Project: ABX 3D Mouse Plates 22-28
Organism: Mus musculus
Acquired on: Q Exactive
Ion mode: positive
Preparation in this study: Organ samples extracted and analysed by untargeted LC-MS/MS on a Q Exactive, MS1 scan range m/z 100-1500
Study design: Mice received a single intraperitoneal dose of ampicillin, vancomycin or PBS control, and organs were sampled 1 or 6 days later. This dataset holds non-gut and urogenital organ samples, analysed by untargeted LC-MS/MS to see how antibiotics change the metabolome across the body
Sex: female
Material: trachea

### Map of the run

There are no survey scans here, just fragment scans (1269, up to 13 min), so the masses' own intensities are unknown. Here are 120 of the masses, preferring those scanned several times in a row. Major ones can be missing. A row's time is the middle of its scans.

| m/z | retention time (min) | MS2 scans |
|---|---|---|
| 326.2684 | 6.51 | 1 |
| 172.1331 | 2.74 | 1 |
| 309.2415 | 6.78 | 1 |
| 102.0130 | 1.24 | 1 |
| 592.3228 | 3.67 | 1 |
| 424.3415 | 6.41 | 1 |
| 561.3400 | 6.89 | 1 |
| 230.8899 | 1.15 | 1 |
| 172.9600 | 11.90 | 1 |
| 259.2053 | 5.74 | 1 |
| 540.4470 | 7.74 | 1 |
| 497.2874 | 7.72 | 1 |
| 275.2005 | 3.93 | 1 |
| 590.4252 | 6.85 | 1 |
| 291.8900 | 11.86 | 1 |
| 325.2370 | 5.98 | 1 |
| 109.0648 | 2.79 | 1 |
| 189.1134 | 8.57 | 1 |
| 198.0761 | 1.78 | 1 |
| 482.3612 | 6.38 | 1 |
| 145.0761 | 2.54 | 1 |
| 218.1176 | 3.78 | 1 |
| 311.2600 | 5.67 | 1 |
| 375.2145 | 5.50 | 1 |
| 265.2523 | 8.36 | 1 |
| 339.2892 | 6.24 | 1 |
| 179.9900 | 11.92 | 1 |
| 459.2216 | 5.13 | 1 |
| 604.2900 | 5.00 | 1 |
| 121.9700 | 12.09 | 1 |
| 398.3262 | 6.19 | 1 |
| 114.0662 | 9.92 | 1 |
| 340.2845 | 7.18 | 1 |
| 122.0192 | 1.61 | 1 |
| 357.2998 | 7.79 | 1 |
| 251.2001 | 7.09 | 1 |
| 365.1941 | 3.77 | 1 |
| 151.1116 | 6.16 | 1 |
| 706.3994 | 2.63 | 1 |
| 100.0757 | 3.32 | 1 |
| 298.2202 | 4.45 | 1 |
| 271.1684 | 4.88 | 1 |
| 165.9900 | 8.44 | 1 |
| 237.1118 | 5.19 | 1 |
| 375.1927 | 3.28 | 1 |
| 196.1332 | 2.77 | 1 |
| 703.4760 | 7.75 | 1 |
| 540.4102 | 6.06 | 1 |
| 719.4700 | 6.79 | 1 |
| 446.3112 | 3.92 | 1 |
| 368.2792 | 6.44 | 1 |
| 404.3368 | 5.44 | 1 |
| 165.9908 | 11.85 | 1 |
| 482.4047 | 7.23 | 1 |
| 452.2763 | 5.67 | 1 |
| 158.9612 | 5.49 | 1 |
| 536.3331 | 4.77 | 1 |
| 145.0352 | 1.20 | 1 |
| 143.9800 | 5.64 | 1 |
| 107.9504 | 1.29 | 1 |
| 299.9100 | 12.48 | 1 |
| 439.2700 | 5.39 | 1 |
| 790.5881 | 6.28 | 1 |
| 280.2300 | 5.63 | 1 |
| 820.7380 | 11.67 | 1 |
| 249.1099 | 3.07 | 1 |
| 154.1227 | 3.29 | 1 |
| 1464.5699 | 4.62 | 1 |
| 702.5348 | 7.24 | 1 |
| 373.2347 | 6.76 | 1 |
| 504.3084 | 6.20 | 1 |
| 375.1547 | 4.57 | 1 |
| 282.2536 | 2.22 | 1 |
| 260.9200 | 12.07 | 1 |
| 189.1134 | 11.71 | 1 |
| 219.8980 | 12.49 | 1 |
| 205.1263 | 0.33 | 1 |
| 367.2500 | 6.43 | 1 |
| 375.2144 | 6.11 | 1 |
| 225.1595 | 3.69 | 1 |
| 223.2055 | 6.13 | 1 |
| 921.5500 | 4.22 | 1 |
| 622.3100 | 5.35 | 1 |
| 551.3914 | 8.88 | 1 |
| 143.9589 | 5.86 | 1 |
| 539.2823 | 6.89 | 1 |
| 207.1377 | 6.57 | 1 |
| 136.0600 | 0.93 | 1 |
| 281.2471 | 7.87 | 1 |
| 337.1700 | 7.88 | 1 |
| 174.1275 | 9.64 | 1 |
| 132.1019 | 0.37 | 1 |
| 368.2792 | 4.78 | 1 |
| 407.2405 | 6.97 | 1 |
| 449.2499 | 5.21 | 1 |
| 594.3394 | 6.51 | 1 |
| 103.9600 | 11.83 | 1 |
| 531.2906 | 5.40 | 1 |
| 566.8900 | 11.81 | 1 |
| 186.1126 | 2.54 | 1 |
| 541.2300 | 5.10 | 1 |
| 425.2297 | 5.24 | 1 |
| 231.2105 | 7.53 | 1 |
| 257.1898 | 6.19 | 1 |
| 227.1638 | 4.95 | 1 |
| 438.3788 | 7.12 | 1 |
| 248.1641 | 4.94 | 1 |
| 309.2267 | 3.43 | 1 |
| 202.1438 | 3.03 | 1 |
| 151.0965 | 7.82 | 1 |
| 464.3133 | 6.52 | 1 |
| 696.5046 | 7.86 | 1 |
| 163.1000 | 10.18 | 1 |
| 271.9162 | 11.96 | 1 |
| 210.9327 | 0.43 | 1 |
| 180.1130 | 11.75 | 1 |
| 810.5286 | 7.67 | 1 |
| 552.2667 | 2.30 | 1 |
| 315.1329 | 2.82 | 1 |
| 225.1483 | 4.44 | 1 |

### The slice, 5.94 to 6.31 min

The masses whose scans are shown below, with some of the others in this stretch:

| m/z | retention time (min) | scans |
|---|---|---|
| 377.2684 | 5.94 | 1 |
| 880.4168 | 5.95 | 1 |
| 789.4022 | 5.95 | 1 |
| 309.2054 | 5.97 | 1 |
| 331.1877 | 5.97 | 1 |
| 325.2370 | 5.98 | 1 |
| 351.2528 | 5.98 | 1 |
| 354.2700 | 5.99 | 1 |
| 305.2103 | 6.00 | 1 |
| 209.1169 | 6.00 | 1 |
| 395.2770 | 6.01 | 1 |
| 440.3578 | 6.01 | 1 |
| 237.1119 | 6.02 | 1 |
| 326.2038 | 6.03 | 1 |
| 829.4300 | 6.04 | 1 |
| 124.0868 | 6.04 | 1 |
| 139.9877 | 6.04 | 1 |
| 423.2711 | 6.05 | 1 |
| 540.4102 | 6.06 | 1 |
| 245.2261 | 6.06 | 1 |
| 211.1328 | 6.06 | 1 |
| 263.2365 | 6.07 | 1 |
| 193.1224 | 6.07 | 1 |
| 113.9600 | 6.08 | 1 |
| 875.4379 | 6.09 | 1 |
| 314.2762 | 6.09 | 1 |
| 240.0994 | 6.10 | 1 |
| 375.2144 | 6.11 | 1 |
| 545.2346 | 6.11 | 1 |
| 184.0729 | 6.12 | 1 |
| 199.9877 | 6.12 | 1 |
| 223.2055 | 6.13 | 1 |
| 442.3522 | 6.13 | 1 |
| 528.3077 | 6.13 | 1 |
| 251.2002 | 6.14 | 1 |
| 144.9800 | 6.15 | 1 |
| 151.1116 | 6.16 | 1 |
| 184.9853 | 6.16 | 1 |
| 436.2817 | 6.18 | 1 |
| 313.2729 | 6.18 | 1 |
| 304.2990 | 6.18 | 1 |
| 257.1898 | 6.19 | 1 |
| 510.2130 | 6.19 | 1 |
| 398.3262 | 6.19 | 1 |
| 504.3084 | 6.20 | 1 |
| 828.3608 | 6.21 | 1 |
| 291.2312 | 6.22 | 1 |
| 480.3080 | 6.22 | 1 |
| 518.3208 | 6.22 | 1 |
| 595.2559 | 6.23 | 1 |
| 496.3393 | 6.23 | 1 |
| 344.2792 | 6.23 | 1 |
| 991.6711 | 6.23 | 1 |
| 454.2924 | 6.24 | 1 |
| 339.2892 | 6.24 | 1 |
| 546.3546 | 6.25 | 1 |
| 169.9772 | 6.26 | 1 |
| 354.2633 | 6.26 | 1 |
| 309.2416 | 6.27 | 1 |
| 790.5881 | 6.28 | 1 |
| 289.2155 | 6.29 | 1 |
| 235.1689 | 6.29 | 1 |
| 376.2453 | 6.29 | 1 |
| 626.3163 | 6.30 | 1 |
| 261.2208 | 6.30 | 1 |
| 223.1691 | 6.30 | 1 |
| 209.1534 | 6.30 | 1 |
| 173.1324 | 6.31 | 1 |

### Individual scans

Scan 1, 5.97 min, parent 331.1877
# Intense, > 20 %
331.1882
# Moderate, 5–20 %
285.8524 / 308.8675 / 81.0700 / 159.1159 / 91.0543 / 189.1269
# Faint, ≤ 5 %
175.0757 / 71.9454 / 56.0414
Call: Best ion formula, uncertain: C18H28NaO4+. A better scan would help confirm this.

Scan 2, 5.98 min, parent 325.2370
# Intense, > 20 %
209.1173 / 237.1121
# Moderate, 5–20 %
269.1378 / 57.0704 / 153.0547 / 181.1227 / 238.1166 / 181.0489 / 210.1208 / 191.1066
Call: Ion C19H33O4+, likely [M+H]+ of C19H32O4; structure open.
Fragment ions: 209.1173: C12H17O3+ loss of C7H16O; 181.1227: C11H17O2+ loss of C8H16O2; 153.0547: C8H9O3+ loss of C11H24O; 57.0704: C4H9+

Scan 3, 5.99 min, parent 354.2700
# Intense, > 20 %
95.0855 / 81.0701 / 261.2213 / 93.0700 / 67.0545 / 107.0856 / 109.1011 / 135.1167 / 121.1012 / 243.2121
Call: Small ions: 135.1167 C10H15+, 121.1012 C9H13+, 109.1011 C8H13+, 107.0856 C8H11+, 95.0855 C7H11+, 93.0700 C7H9+, 81.0701 C6H9+, 67.0545 C5H7+.

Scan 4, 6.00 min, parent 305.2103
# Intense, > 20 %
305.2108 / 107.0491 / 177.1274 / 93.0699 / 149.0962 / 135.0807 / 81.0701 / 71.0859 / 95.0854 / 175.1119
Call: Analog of FA 18:4; mass difference +27.9949, +CO. Ion C19H29O3+, neutral C19H28O3. The scaffold is a hypothesis.
Fragment ions: 305.2108: precursor; 177.1274: C12H17O+ loss of C7H12O2; 175.1119: C12H15O+ loss of C7H14O2; 149.0962: C10H13O+ loss of C9H16O2; 135.0807: C9H11O+ loss of C10H18O2; 107.0491: C7H7O+ loss of C12H22O2; 95.0854: C7H11+; 93.0699: C7H9+; 81.0701: C6H9+; 71.0859: C5H11+

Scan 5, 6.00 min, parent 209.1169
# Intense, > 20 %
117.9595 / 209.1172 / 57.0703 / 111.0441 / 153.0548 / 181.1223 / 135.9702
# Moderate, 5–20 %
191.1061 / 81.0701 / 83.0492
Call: Best ion formula, uncertain: C12H17O3+.
Fragment ions: 209.1172: precursor; 191.1061: C12H15O2+ loss of H2O; 181.1223: C11H17O2+ loss of CO; 153.0548: C8H9O3+ loss of C4H8; 111.0441: C6H7O2+ loss of C6H10O; 83.0492: C5H7O+ loss of C7H10O2; 81.0701: C6H9+ loss of C6H8O3; 57.0703: C4H9+ loss of C8H8O3

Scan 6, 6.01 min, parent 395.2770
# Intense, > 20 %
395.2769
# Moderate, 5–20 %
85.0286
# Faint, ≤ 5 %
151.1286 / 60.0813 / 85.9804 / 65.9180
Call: Small ions: 85.0286 C4H5O2+, 60.0813 C3H10N+. Often a marker: 85.0286 (the acylcarnitine marker); isomers are possible.

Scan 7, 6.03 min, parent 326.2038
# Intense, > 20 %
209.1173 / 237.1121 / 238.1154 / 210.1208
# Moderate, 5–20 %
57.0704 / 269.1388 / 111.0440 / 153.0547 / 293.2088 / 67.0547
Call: Best ion formula, uncertain: C18H29O5+. What was isolated is the M+1 isotope of that ion.

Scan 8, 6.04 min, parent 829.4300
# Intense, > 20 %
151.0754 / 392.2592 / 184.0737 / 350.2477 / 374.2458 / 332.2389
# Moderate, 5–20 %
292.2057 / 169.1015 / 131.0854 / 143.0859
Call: Small ions: 169.1015 C13H13+, 143.0859 C11H11+, 131.0854 C10H11+.

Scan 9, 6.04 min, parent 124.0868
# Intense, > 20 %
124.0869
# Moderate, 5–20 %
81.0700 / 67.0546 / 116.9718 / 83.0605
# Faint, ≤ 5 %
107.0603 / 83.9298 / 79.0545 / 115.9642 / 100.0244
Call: Composition C6H10N3+; not identified further.

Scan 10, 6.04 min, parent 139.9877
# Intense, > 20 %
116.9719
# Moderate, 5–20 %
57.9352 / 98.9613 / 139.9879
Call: Reads as inorganic or metal-containing ion. A better scan would help confirm this.

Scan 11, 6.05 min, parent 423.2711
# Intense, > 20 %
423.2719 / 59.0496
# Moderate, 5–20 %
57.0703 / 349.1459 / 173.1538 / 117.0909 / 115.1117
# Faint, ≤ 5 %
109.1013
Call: Formula candidates: C22H38F3O4+, score 0.13. Small ions: 173.1538 C10H21O2+, 117.0909 C6H13O2+, 115.1117 C7H15O+, 59.0496 C3H7O+, 57.0703 C4H9+.

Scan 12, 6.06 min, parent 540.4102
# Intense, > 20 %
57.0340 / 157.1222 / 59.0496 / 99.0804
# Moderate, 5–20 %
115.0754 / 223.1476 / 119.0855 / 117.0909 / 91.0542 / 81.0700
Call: Ion C27H58NO9+, likely [M+NH4]+ of C27H54O9; structure open. Class: Organooxygen compounds.
Fragment ions: 223.1476: C17H19+; 157.1222: C9H17O2+; 119.0855: C9H11+; 117.0909: C6H13O2+; 115.0754: C6H11O2+; 99.0804: C6H11O+; 91.0542: C7H7+; 81.0700: C6H9+; 59.0496: C3H7O+; 57.0340: C3H5O+
Ranked candidates for C27H54O9 [M+NH4]+: C=CCOCC(C)OCC(C)OCC(C)OCC(C)OCC(C)OCC(C)OCC(C)OCC(C)O (in silico) (0.19); C=CCOC(C)COC(C)COC(C)COC(C)COC(C)COC(C)COC(C)COC(C)CO (in silico) (0.03); not listed (0.78)

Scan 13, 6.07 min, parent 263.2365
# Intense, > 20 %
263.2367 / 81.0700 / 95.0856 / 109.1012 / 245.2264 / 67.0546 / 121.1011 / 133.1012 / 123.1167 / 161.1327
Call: Composition C18H31O+; not identified further. Class: Fatty Acyls.
Fragment ions: 263.2367: precursor; 245.2264: C18H29+ loss of H2O; 161.1327: C12H17+ loss of C6H14O; 133.1012: C10H13+ loss of C8H18O; 123.1167: C9H15+ loss of C9H16O; 121.1011: C9H13+ loss of C9H18O; 109.1012: C8H13+ loss of C10H18O; 95.0856: C7H11+ loss of C11H20O; 81.0700: C6H9+ loss of C12H22O; 67.0546: C5H7+ loss of C13H24O

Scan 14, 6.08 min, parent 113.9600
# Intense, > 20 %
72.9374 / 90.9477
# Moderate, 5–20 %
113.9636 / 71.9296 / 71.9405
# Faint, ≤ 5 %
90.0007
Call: Reads as inorganic or metal-containing ion.

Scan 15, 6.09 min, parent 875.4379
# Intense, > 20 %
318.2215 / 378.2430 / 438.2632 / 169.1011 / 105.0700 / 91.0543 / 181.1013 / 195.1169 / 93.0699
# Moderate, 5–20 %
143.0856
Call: Small ions: 169.1011 C13H13+, 143.0856 C11H11+, 105.0700 C8H9+, 93.0699 C7H9+, 91.0543 C7H7+. Often a marker: 91.0543 (benzyl or tropylium); isomers are possible.

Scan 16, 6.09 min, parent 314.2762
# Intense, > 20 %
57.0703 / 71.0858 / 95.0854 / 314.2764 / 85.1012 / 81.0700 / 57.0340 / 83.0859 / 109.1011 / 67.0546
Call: Small ions: 109.1011 C8H13+, 95.0854 C7H11+, 85.1012 C6H13+, 83.0859 C6H11+, 81.0700 C6H9+, 71.0858 C5H11+, 67.0546 C5H7+, 57.0703 C4H9+, 57.0340 C3H5O+.

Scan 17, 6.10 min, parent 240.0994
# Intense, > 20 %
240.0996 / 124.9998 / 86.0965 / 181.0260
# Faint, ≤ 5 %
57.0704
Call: [M]+ of C8H19NO5P; a weak lead is C[N+](C)(C)CCOP(=O)(O)OCCC=O or something close to it. Class: Organic phosphoric acids and derivatives.
Fragment ions: 240.0996: precursor; 181.0260: C5H10O5P+ loss of C3H9N; 124.9998: C2H6O4P+ loss of C6H13NO; 86.0965: C5H12N+ loss of C3H7O5P; 57.0704: C4H9+ loss of C4H10NO5P

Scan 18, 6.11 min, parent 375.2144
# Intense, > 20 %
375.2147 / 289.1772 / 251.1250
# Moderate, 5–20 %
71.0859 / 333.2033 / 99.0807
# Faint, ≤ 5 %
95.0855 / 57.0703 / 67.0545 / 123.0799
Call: Best ion formula, uncertain: C20H32NaO5+.
Fragment ions: 375.2147: precursor; 333.2033: C18H30NaO4+ loss of C2H2O; 289.1772: C16H26NaO3+ loss of C4H6O2; 251.1250: C12H20NaO4+ loss of C8H12O; 123.0799: C8H11O+; 99.0807: C6H11O+; 95.0855: C7H11+; 71.0859: C5H11+; 67.0545: C5H7+; 57.0703: C4H9+

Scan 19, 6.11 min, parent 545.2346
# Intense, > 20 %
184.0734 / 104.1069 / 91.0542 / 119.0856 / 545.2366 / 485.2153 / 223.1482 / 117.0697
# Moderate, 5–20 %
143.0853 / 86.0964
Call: Precursor loses C2H4O2 to 485.2153. Small ions: 143.0853 C11H11+, 119.0856 C9H11+, 117.0697 C9H9+, 104.1069 C5H14NO+, 91.0542 C7H7+, 86.0964 C5H12N+. Often a marker: 104.1069 (choline), 91.0542 (benzyl or tropylium); isomers are possible.

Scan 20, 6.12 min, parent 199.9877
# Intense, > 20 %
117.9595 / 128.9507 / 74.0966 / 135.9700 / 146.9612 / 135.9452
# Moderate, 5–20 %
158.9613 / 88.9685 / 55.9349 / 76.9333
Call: Reads as inorganic or metal-containing ion.

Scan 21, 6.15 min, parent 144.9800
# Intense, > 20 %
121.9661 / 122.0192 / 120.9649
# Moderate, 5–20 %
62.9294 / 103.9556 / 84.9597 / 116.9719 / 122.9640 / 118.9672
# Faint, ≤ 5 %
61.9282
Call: Reads as inorganic or metal-containing ion.

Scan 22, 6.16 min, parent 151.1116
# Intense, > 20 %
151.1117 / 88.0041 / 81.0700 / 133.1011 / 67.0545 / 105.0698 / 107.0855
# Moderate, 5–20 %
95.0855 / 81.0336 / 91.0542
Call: Composition C10H15O+; not identified further.
Fragment ions: 151.1117: precursor; 133.1011: C10H13+ loss of H2O; 107.0855: C8H11+ loss of C2H4O; 105.0698: C8H9+ loss of C2H6O; 95.0855: C7H11+ loss of C3H4O; 91.0542: C7H7+ loss of C3H8O; 81.0700: C6H9+ loss of C4H6O; 81.0336: C5H5O+ loss of C5H10; 67.0545: C5H7+ loss of C5H8O

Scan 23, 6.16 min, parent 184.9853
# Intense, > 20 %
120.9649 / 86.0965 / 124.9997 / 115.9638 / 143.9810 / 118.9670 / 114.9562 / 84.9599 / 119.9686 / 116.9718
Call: Reads as inorganic or metal-containing ion. A better scan would help confirm this.

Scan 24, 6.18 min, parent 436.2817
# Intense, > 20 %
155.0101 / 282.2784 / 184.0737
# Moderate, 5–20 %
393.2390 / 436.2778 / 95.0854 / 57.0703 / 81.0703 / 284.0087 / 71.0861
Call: Formula candidates: C21H43NO6P+, score 0.64. The first would be C21H42NO6P as [M+H]+. Assuming C21H43NO6P+: fragments: 393.2390 C19H38O6P+, 282.2784 C18H36NO+, 184.0737 C5H15NO4P+, 155.0101 C3H8O5P+, 95.0854 C7H11+, 81.0703 C6H9+, 71.0861 C5H11+, 57.0703 C4H9+.

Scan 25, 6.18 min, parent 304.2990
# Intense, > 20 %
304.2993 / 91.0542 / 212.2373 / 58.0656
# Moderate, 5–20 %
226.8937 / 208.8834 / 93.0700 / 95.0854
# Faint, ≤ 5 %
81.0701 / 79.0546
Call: [M]+ of C21H38N; probably Benzododecinium, CCCCCCCCCCCC[N+](C)(C)Cc1ccccc1 or a near isomer. Class: Benzene and substituted derivatives.
Fragment ions: 304.2993: precursor; 212.2373: C14H30N+ loss of C7H8; 95.0854: C7H11+; 93.0700: C7H9+; 91.0542: C7H7+; 81.0701: C6H9+; 79.0546: C6H7+; 58.0656: C3H8N+

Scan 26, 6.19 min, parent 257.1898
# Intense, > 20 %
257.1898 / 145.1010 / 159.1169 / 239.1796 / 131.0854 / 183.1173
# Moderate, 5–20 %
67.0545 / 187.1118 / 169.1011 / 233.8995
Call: Composition C18H25O+; not identified further.
Fragment ions: 257.1898: precursor; 239.1796: C18H23+ loss of H2O; 187.1118: C13H15O+ loss of C5H10; 183.1173: C14H15+ loss of C4H10O; 169.1011: C13H13+ loss of C5H12O; 159.1169: C12H15+ loss of C6H10O; 145.1010: C11H13+ loss of C7H12O; 131.0854: C10H11+ loss of C8H14O; 67.0545: C5H7+ loss of C13H18O

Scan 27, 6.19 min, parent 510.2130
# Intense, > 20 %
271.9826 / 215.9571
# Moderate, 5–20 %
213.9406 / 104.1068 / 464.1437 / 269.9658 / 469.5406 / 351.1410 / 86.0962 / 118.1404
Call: Small ions: 104.1068 C5H14NO+, 86.0962 C5H12N+.

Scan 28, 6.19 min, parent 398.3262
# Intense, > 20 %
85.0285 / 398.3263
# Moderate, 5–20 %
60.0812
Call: Composition C23H44NO4+; not identified further. Class: Fatty Acyls.
Fragment ions: 398.3263: precursor; 85.0285: C4H5O2+; 60.0812: C3H10N+

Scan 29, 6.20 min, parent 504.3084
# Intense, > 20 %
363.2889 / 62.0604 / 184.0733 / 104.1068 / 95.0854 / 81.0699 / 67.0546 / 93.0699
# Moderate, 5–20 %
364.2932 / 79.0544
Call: Composition C25H47NO7P+; not identified further. Class: Glycerophospholipids.
Fragment ions: 363.2889: C23H39O3+ loss of C2H8NO4P; 184.0733: C5H15NO4P+; 104.1068: C5H14NO+; 95.0854: C7H11+; 93.0699: C7H9+; 81.0699: C6H9+; 79.0544: C6H7+; 67.0546: C5H7+; 62.0604: C2H8NO+

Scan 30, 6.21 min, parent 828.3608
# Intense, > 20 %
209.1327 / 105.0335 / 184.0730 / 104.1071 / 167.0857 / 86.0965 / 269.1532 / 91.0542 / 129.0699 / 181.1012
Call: Small ions: 129.0699 C10H9+, 104.1071 C5H14NO+, 91.0542 C7H7+, 86.0965 C5H12N+. Often a marker: 104.1071 (choline), 91.0542 (benzyl or tropylium); isomers are possible.

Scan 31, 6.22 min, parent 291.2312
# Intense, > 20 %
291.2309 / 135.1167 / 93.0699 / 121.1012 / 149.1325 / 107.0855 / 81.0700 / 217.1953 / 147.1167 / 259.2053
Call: Composition C19H31O2+; not identified further.
Fragment ions: 291.2309: precursor; 259.2053: C18H27O+ loss of CH4O; 217.1953: C16H25+ loss of C3H6O2; 149.1325: C11H17+ loss of C8H14O2; 147.1167: C11H15+ loss of C8H16O2; 135.1167: C10H15+ loss of C9H16O2; 121.1012: C9H13+ loss of C10H18O2; 107.0855: C8H11+ loss of C11H20O2; 93.0699: C7H9+ loss of C12H22O2; 81.0700: C6H9+

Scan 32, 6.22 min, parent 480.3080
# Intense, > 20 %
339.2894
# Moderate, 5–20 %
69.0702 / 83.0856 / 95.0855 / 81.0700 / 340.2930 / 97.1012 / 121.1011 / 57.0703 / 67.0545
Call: lysophosphatidylethanolamine; LPE 18:1; C23H46NO7P; [M+H]+. Double-bond position and branching are not determined.
Fragment ions: 339.2894: C21H39O3+ loss of C2H8NO4P; 121.1011: C9H13+; 97.1012: C7H13+; 95.0855: C7H11+; 83.0856: C6H11+; 81.0700: C6H9+; 69.0702: C5H9+; 67.0545: C5H7+; 57.0703: C4H9+

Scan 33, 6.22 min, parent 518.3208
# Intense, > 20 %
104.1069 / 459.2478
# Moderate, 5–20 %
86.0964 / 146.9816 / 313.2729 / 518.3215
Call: Lipid LPC 16:0 (C24H50NO7P, [M+Na]+), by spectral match. The spectrum gives chain length, not branching or attachment site. Compound class: lysophosphatidylcholine.
Fragment ions: 518.3215: precursor; 459.2478: C21H41NaO7P+ loss of C3H9N; 313.2729: C19H37O3+; 146.9816: C2H5NaO4P+; 104.1069: C5H14NO+; 86.0964: C5H12N+

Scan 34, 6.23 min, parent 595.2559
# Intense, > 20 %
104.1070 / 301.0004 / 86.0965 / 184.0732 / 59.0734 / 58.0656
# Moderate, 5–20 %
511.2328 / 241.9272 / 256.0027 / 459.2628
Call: Small ions: 104.1070 C5H14NO+, 86.0965 C5H12N+, 58.0656 C3H8N+. Often a marker: 104.1070 (choline); isomers are possible.

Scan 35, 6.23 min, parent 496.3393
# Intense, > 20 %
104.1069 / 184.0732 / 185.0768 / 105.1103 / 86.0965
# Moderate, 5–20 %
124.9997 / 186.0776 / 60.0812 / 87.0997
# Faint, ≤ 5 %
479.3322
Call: Appears at about the same time as scan 33, and together they fit one molecule, C24H50NO7P, as [M+Na]+ there and [M+H]+ here. Lipid: LPC 16:0 (C24H50NO7P, [M+H]+). Branching and the place of the chain on the backbone are not determined.
Fragment ions: 184.0732: C5H15NO4P+; 124.9997: C2H6O4P+; 104.1069: C5H14NO+; 86.0965: C5H12N+; 60.0812: C3H10N+

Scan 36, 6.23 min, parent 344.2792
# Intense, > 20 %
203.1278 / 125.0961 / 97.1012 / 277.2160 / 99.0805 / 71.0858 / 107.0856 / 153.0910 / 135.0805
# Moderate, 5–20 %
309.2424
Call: Composition C19H38NO4+; not identified further. Class: Fatty Acyls.
Fragment ions: 309.2424: C19H33O3+ loss of H2O + NH3; 277.2160: C18H29O2+; 203.1278: C10H19O4+ loss of C9H19N; 153.0910: C9H13O2+; 135.0805: C9H11O+; 125.0961: C8H13O+; 107.0856: C8H11+; 99.0805: C6H11O+; 97.1012: C7H13+; 71.0858: C5H11+

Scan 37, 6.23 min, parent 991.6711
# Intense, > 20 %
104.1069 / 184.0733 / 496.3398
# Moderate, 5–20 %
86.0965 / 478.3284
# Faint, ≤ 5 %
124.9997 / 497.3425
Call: Elutes with scan 33, and the two masses fit one molecule, C24H50NO7P, as [M+Na]+ there and [2M+H]+ here. That would make the ion C48H101N2O14P2+.
Fragment ions: 496.3398: C24H51NO7P+; 478.3284: C24H49NO6P+; 184.0733: C5H15NO4P+; 124.9997: C2H6O4P+; 104.1069: C5H14NO+; 86.0965: C5H12N+

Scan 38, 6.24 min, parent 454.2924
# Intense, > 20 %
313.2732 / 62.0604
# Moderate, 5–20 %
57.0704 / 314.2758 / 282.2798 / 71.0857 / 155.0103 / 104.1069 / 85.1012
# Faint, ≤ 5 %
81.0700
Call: [M+H]+ of LPE 16:0, C21H44NO7P (rule-based lipid annotation).
Fragment ions: 313.2732: C19H37O3+ loss of C2H8NO4P; 282.2798: C18H36NO+ loss of C3H9O6P; 155.0103: C3H8O5P+; 85.1012: C6H13+; 81.0700: C6H9+; 71.0857: C5H11+; 62.0604: C2H8NO+; 57.0704: C4H9+

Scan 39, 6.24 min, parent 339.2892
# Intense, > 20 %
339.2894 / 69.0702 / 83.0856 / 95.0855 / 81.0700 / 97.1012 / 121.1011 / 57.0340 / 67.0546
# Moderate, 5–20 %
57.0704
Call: Composition C21H39O3+; not identified further. Class: Glycerolipids.
Fragment ions: 339.2894: precursor; 121.1011: C9H13+; 97.1012: C7H13+; 95.0855: C7H11+; 83.0856: C6H11+; 81.0700: C6H9+; 69.0702: C5H9+; 67.0546: C5H7+; 57.0704: C4H9+; 57.0340: C3H5O+

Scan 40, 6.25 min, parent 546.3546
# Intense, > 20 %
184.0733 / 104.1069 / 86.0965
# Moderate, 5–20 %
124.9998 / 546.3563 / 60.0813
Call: Level 3: LPC 20:3 | C28H52NO7P | [M+H]+. The chain is known only by its carbons and double bonds.
Fragment ions: 546.3563: precursor; 184.0733: C5H15NO4P+; 124.9998: C2H6O4P+; 104.1069: C5H14NO+; 86.0965: C5H12N+; 60.0813: C3H10N+

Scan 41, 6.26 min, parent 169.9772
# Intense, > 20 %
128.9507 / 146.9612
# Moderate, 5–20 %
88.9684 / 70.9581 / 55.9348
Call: Reads as inorganic or metal-containing ion.

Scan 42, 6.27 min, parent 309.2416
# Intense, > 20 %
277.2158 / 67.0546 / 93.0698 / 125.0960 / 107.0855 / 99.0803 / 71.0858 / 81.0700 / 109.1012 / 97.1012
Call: Tentatively the lipid FA 18:3;O methyl ester (C19H32O3, [M+H]+).
Fragment ions: 277.2158: C18H29O2+ loss of CH4O; 125.0960: C8H13O+ loss of C11H20O2; 109.1012: C8H13+; 107.0855: C8H11+; 99.0803: C6H11O+; 97.1012: C7H13+; 93.0698: C7H9+; 81.0700: C6H9+; 71.0858: C5H11+; 67.0546: C5H7+

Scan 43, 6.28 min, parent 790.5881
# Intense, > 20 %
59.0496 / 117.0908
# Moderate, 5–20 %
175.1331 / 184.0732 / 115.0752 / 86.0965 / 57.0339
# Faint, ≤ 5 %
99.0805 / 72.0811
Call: [M+NH4]+ of C39H80O14, probably CC(O)COC(C)COC(C)COC(C)COC(C)COC(C)COC(C)COC(C)COC(C)COC(C)COC(C)COC(C)COC(C)CO. Class: Organooxygen compounds.
Fragment ions: 175.1331: C9H19O3+; 117.0908: C6H13O2+; 115.0752: C6H11O2+; 99.0805: C6H11O+; 59.0496: C3H7O+; 57.0339: C3H5O+
Ranked candidates for C39H80O14 [M+NH4]+: CC(O)COC(C)COC(C)COC(C)COC(C)COC(C)COC(C)COC(C)COC(C)COC(C)COC(C)COC(C)COC(C)CO (0.75); not listed (0.25)

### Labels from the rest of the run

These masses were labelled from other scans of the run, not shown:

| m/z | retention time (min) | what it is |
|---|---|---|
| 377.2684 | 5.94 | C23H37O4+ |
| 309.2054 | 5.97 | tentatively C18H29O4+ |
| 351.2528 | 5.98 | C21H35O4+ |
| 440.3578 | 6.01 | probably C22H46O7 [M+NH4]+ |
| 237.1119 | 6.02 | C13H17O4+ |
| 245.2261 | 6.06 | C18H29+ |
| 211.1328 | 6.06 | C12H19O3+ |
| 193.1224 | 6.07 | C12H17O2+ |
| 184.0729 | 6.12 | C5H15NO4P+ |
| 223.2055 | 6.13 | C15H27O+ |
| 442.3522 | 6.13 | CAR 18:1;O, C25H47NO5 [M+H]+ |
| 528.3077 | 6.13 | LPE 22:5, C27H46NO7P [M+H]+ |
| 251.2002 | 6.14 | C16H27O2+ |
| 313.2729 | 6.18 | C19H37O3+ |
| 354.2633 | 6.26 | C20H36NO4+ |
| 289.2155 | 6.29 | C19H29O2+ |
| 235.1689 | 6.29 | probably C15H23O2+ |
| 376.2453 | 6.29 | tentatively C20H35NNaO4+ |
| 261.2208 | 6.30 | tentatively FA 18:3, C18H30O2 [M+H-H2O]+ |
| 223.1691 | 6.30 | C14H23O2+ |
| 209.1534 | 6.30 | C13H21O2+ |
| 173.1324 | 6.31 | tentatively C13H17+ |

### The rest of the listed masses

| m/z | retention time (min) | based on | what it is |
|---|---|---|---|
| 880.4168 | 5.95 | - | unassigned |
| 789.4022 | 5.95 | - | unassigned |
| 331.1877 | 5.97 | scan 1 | tentatively C18H28NaO4+ |
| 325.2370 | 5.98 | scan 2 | probably C19H32O4 [M+H]+ |
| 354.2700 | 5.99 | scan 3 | unassigned |
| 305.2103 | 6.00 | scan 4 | C19H29O3+ |
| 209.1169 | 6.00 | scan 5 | tentatively C12H17O3+ |
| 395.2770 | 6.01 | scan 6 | unassigned |
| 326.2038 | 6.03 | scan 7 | perhaps an isotope peak of C18H29O5+ |
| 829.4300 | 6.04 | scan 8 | unassigned |
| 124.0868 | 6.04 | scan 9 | probably C6H10N3+ |
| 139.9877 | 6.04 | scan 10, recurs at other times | probably an inorganic or metal-containing ion (perhaps background, or a peak's tail) |
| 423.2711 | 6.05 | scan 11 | unassigned |
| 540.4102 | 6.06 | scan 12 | probably C27H54O9 [M+NH4]+ |
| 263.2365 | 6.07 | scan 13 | C18H31O+ |
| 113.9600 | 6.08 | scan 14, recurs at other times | probably an inorganic or metal-containing ion (perhaps background, or a peak's tail) |
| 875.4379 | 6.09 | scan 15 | unassigned |
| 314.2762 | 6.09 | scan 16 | unassigned |
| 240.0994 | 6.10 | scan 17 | tentatively C[N+](C)(C)CCOP(=O)(O)OCCC=O or an isomer, C8H19NO5P [M]+ |
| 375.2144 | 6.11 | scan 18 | tentatively C20H32NaO5+ |
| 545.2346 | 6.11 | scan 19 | unassigned |
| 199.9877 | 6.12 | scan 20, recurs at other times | probably an inorganic or metal-containing ion (perhaps background, or a peak's tail) |
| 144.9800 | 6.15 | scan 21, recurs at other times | probably an inorganic or metal-containing ion (perhaps background, or a peak's tail) |
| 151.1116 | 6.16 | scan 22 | C10H15O+ |
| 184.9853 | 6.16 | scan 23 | probably an inorganic or metal-containing ion |
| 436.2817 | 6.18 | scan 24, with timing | probably [M+H-H2O]+ of the molecule that gives 454.2924 (LPE 16:0) |
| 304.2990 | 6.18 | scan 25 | likely Benzododecinium or an isomer, C21H38N [M]+, usually a lab contaminant |
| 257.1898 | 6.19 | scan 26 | C18H25O+ |
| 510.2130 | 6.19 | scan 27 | unassigned |
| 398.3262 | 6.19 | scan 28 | C23H44NO4+ |
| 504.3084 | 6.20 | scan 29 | C25H47NO7P+ |
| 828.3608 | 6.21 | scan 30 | unassigned |
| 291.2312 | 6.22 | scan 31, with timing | probably [M+H-H2O]+ of the molecule that gives 309.2416 (tentatively FA 18:3;O methyl ester) |
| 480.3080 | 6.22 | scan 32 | LPE 18:1, C23H46NO7P [M+H]+ |
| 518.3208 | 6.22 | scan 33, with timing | probably [M+Na]+ of the molecule that gives 496.3393 (LPC 16:0) |
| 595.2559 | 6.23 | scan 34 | unassigned |
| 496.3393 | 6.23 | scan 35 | LPC 16:0, C24H50NO7P [M+H]+ |
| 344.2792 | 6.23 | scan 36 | C19H38NO4+ |
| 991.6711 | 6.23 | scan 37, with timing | probably [2M+H]+ of the molecule that gives 496.3393 (LPC 16:0) |
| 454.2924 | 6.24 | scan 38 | LPE 16:0, C21H44NO7P [M+H]+ |
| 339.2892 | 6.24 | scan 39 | C21H39O3+ |
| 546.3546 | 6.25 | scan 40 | LPC 20:3, C28H52NO7P [M+H]+ |
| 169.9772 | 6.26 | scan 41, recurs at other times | probably an inorganic or metal-containing ion (perhaps background, or a peak's tail) |
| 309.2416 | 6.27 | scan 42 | tentatively FA 18:3;O methyl ester, C19H32O3 [M+H]+ |
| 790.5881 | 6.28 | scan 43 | likely CC(O)COC(C)COC(C)COC(C)COC(C)COC(C)COC(C)COC(C)COC(C)COC(C)COC(C)COC(C)COC(C)CO, C39H80O14 [M+NH4]+, usually a lab contaminant |
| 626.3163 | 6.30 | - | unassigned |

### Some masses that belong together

- At 6.23 min, 3 masses probably come from one molecule, LPC 16:0 (C24H50NO7P): 496.3393 [M+H]+, 518.3208 [M+Na]+ and 991.6711 [2M+H]+.
- At 6.24 min, 2 masses probably come from one molecule, LPE 16:0 (C21H44NO7P): 454.2924 [M+H]+ and 436.2817 [M+H-H2O]+.
- At 6.27 min, 2 masses probably come from one molecule, tentatively FA 18:3;O methyl ester (C19H32O3): 309.2416 [M+H]+ and 291.2312 [M+H-H2O]+.